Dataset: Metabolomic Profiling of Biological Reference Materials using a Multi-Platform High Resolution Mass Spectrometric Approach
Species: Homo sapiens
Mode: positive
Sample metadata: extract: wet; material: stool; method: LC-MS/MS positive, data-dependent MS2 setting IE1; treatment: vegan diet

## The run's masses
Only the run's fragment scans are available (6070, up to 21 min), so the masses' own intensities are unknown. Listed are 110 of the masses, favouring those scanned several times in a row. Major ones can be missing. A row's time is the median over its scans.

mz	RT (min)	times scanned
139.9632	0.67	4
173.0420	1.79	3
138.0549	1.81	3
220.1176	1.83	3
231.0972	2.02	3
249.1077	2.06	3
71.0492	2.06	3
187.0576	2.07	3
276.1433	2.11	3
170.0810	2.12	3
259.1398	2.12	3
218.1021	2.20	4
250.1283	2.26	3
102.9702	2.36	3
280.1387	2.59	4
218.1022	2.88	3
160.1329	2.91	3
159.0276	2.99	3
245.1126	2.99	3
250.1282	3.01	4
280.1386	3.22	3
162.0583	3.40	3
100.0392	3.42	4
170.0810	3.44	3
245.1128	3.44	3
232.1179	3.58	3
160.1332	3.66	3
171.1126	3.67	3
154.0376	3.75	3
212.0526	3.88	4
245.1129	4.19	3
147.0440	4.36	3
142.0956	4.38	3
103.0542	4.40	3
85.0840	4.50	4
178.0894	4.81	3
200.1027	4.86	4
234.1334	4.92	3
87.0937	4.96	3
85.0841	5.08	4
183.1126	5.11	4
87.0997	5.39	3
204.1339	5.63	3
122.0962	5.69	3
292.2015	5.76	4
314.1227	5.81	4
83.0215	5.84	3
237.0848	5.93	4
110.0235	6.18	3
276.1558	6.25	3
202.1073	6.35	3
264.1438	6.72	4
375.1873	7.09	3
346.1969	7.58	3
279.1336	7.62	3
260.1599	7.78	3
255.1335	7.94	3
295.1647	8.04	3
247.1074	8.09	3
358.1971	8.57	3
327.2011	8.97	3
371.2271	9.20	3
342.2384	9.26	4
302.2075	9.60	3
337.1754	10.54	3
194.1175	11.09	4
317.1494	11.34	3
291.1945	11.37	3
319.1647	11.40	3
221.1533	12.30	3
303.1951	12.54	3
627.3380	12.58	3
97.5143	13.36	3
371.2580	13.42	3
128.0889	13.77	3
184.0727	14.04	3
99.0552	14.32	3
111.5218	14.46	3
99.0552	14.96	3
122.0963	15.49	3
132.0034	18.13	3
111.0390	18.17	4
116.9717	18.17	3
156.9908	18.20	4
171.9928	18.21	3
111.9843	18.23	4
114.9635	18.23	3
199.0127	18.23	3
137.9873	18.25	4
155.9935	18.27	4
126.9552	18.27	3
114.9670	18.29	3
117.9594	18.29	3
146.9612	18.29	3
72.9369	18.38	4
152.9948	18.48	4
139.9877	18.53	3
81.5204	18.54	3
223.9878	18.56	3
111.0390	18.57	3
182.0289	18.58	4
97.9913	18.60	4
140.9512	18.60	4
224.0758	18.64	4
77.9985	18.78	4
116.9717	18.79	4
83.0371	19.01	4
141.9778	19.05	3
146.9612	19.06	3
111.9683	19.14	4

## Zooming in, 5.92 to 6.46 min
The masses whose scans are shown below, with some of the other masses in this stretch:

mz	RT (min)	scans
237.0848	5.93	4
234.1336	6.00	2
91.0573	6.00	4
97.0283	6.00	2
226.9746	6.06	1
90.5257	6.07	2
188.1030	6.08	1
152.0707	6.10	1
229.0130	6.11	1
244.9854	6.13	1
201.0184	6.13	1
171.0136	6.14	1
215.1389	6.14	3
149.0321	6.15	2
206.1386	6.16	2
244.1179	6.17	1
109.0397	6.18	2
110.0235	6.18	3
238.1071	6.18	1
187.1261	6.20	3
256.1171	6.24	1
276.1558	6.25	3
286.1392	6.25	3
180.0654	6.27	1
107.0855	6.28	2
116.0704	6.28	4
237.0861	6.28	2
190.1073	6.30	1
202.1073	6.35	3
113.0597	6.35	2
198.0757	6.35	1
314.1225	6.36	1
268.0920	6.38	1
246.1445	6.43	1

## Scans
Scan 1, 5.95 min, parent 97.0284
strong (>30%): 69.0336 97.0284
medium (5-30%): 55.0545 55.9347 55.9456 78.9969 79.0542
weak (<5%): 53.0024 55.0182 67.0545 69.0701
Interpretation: Ion formula probably C5H5O2+. Possibly formed in the source.

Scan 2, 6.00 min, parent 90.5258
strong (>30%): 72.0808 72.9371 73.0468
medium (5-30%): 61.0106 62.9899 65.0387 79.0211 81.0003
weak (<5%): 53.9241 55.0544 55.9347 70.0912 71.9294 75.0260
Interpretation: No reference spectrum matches. Formula: undetermined.

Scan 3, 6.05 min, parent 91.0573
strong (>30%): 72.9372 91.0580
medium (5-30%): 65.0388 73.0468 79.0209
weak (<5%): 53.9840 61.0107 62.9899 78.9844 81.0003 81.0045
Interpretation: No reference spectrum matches. Formula: undetermined. Losses from the precursor: H2O to 73.0468.

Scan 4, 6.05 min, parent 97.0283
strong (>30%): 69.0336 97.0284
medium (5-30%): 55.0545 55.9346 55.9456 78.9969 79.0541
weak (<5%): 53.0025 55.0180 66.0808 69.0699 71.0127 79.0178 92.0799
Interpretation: Ion formula probably C5H5O2+. Possibly formed in the source.

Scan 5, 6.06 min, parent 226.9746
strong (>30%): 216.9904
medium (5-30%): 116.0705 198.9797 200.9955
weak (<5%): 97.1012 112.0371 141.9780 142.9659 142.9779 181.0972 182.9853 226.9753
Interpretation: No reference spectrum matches. Formula: undetermined. Losses from the precursor: CO to 198.9797.

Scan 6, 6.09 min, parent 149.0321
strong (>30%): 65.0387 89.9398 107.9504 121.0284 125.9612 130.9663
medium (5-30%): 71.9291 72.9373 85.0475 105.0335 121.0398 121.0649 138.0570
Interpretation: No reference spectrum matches. Formula: undetermined.

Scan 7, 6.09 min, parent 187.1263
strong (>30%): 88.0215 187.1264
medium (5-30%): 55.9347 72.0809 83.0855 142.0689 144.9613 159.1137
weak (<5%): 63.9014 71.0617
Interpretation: [M+H]+ of C9H18N2S, probably 3-cyclohexyl-1,1-dimethylthiourea, CN(C)C(=S)NC1CCCCC1. Confidence 0.74.
Possible structures for C9H18N2S [M+H]+ (probability): 3-cyclohexyl-1,1-dimethylthiourea, CN(C)C(=S)NC1CCCCC1 (0.74); not listed (0.26)
Peaks: 72.0809 C4H10N+; 83.0855 C6H11+; 88.0215 C3H6NS+ (C6H13N lost); 142.0689 C7H12NS+ (C2H7N lost); 187.1264 C9H19N2S+ precursor

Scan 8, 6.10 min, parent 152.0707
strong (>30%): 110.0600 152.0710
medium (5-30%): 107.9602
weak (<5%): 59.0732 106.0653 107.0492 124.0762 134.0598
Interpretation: [M+H]+ of C8H9NO2, probably Acetaminophen, CC(=O)Nc1ccc(O)cc1. Confidence 0.82.
Possible structures for C8H9NO2 [M+H]+ (probability): Acetaminophen, CC(=O)Nc1ccc(O)cc1 (0.82); not listed (0.18)
Peaks: 106.0653 C7H8N+ (CH2O2 lost); 107.0492 C7H7O+ (CH3NO lost); 110.0600 C6H8NO+ (C2H2O lost); 124.0762 C7H10NO+ (CO lost); 134.0598 C8H8NO+ (H2O lost); 152.0710 C8H10NO2+ precursor

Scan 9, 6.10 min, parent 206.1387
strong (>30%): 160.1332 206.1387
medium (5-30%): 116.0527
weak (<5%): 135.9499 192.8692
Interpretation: Ion C9H20NO4+, likely [M+H]+ of C9H19NO4; structure open. Confidence 0.83. Class: Carboxylic acids and derivatives.
Peaks: 160.1332 C8H18NO2+ (CH2O2 lost); 206.1387 C9H20NO4+ precursor

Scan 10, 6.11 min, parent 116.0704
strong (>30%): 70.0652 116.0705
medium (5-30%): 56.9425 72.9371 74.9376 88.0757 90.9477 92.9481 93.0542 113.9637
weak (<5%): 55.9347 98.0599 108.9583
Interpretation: [M+H]+ of C5H9NO2, probably Proline, O=C(O)C1CCCN1. Confidence 0.82. Class: Carboxylic acids and derivatives.
Possible structures for C5H9NO2 [M+H]+ (probability): Proline, O=C(O)C1CCCN1 (0.82); not listed (0.18)
Peaks: 70.0652 C4H8N+ pyrrolinium (proline/pyrrolidine immonium); 88.0757 C4H10NO+ (CO lost); 116.0705 C5H10NO2+ precursor

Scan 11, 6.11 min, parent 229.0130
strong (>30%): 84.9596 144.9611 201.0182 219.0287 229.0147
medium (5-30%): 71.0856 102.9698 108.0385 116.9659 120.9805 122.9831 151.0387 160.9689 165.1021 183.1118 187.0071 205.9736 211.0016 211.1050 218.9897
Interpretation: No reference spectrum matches. Formula: undetermined. Losses from the precursor: H2O to 211.0016, CO to 201.0182.

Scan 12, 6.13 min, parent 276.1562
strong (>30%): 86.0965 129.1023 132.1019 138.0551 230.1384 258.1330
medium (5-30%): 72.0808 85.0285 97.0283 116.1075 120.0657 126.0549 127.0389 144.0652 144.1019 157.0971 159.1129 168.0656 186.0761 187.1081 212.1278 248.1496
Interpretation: Ion formula probably C11H22N3O5+. Confidence 0.59.
Peaks: 72.0808 C4H10N+; 85.0285 C4H5O2+; 86.0965 C5H12N+; 97.0283 C5H5O2+; 116.1075 C6H14NO+; 120.0657 C4H10NO3+; 126.0549 C6H8NO2+; 127.0389 C6H7O3+; 129.1023 C6H13N2O+; 132.1019 C6H14NO2+; 138.0551 C7H8NO2+; 144.0652 C6H10NO3+; 144.1019 C7H14NO2+; 157.0971 C7H13N2O2+; 159.1129 C7H15N2O2+; 168.0656 C8H10NO3+; 186.0761 C8H12NO4+ (C3H10N2O lost); 187.1081 C8H15N2O3+ (C3H7NO2 lost)

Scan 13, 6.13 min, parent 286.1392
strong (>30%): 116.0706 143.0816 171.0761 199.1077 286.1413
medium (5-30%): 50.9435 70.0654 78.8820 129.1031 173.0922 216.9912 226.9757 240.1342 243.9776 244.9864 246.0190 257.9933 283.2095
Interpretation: Ion C12H20N3O5+, likely [M+H]+ of C12H19N3O5; structure open. Confidence 0.83.
Possible structures (probability): CC=C(NC(=O)C(N)CO)C(=O)N1CCCC1C(=O)O as [M+H]+ (in silico) (0.06); Ser-Thr-Pro, CC(O)C(NC(=O)C(N)CO)C(=O)N1CCCC1C(=O)O as [M+H-H2O]+ (0.06); not listed (0.88)
Peaks: 70.0654 C4H8N+; 116.0706 C5H10NO2+; 129.1031 C6H13N2O+; 143.0816 C6H11N2O2+; 171.0761 C7H11N2O3+; 173.0922 C7H13N2O3+; 199.1077 C9H15N2O3+ (C3H5NO2 lost); 240.1342 C11H18N3O3+ (CH2O2 lost); 286.1413 C12H20N3O5+ precursor

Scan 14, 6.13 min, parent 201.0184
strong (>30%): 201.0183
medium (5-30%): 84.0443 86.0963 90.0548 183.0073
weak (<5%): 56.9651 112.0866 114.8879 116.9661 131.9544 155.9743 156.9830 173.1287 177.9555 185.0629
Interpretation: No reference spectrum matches. Formula: undetermined. Losses from the precursor: H2O to 183.0073. Fragments with one fitting formula: 84.0443 C4H6NO+. Commonly read as 84.0443 (glutamate or glutamine fragment), though other structures fit.

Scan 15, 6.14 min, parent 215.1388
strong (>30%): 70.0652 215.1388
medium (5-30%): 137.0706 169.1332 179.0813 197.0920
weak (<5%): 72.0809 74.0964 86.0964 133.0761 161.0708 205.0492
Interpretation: Tentatively H-Pro-Val-OH, CC(C)C(NC(=O)C1CCCN1)C(=O)O or a related isomer (C10H18N2O3, [M+H]+). Confidence 0.53. Class: Carboxylic acids and derivatives.
Possible structures for C10H18N2O3 [M+H]+ (probability): H-Pro-Val-OH, CC(C)C(NC(=O)C1CCCN1)C(=O)O (0.35); not listed (0.65)
Peaks: 70.0652 C4H8N+; 86.0964 C5H12N+; 137.0706 C7H9N2O+; 169.1332 C9H17N2O+ (CH2O2 lost); 215.1388 C10H19N2O3+ precursor

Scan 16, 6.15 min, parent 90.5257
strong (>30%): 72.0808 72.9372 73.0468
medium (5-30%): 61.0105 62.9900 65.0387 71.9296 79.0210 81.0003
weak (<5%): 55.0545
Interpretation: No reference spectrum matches. Formula: undetermined.

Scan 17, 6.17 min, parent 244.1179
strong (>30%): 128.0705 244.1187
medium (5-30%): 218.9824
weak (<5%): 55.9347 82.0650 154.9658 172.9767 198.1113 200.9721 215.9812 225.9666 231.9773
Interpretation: Ion formula probably C11H18NO5+. Confidence 0.74. Class: Carboxylic acids and derivatives.
Peaks: 128.0705 C6H10NO2+; 244.1187 C11H18NO5+ precursor

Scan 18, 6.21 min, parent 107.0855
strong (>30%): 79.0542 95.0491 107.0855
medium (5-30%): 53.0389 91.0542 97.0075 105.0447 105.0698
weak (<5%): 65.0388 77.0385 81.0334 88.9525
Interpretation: Ion formula probably C8H11+. Confidence 0.82.
Peaks: 53.0389 C4H5+ (C4H6 lost); 79.0542 C6H7+ (C2H4 lost); 91.0542 C7H7+ (CH4 lost); 107.0855 C8H11+ precursor

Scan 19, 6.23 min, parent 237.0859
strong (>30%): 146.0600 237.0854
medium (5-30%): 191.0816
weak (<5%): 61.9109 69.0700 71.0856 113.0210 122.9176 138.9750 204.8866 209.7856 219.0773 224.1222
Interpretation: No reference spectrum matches. Formula candidates: C11H13N2O4+, score 0.78. The first would be C11H12N2O4 as [M+H]+. Assuming C11H13N2O4+: assigned product ions: 191.0816 C10H11N2O2+, 146.0600 C9H8NO+.

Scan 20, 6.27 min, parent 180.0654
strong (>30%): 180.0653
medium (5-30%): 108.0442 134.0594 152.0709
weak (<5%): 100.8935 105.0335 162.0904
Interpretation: Ion formula C9H10NO3+; adduct and structure open. This scan alone may not settle the call. Confidence 0.96.
Peaks: 105.0335 C7H5O+ (C2H5NO2 lost); 108.0442 C6H6NO+ (C3H4O2 lost); 134.0594 C8H8NO+ (CH2O2 lost); 152.0709 C8H10NO2+ (CO lost); 180.0653 C9H10NO3+ precursor

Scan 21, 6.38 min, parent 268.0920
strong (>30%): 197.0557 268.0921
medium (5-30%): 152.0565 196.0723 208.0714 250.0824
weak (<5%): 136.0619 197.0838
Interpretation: Ion formula probably C11H14N3O5+. Confidence 0.72.
Peaks: 196.0723 C8H10N3O3+ (C3H4O2 lost); 197.0557 C8H9N2O4+ (C3H5NO lost); 208.0714 C9H10N3O3+ (C2H4O2 lost); 250.0824 C11H12N3O4+ (H2O lost); 268.0921 C11H14N3O5+ precursor

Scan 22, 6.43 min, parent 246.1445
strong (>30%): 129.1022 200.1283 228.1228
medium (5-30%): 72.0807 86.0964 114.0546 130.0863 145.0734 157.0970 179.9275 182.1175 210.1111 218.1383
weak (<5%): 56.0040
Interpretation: Ion C10H20N3O4+, likely [M+H]+ of C10H19N3O4; structure open.

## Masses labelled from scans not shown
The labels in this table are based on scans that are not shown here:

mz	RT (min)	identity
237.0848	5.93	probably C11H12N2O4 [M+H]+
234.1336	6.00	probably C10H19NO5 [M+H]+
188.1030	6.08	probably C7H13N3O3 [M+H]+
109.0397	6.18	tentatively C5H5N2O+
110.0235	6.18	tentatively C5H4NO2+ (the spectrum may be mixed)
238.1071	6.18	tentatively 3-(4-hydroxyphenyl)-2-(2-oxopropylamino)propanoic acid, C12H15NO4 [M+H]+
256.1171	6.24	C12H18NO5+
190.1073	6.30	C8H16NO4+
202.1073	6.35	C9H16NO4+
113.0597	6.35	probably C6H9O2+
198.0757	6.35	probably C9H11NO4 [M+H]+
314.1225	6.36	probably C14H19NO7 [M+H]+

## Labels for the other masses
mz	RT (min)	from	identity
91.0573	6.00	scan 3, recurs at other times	unassigned (perhaps background, or a peak's tail)
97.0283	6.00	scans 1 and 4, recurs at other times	tentatively C5H5O2+ (perhaps background, or a peak's tail)
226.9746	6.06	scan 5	unassigned
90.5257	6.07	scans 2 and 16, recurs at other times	unassigned (perhaps background, or a peak's tail)
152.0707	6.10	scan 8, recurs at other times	likely Acetaminophen, C8H9NO2 [M+H]+ (perhaps background, or a peak's tail)
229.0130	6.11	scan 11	unassigned
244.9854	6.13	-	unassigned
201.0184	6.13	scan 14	unassigned
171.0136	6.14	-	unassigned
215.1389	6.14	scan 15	tentatively H-Pro-Val-OH or an isomer, C10H18N2O3 [M+H]+
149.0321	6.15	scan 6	unassigned
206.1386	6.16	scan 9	probably C9H19NO4 [M+H]+
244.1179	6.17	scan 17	tentatively C11H18NO5+
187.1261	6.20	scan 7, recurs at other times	likely 3-cyclohexyl-1,1-dimethylthiourea, C9H18N2S [M+H]+ (perhaps background, or a peak's tail)
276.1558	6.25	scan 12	tentatively C11H22N3O5+
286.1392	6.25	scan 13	probably C12H19N3O5 [M+H]+
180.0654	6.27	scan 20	probably C9H10NO3+
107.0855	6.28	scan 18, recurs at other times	tentatively C8H11+ (perhaps background, or a peak's tail)
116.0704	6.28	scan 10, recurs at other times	likely Proline, C5H9NO2 [M+H]+ (perhaps background, or a peak's tail)
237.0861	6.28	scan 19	unassigned
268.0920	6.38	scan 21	tentatively C11H14N3O5+
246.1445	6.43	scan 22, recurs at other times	probably C10H19N3O4 [M+H]+ (perhaps background, or a peak's tail)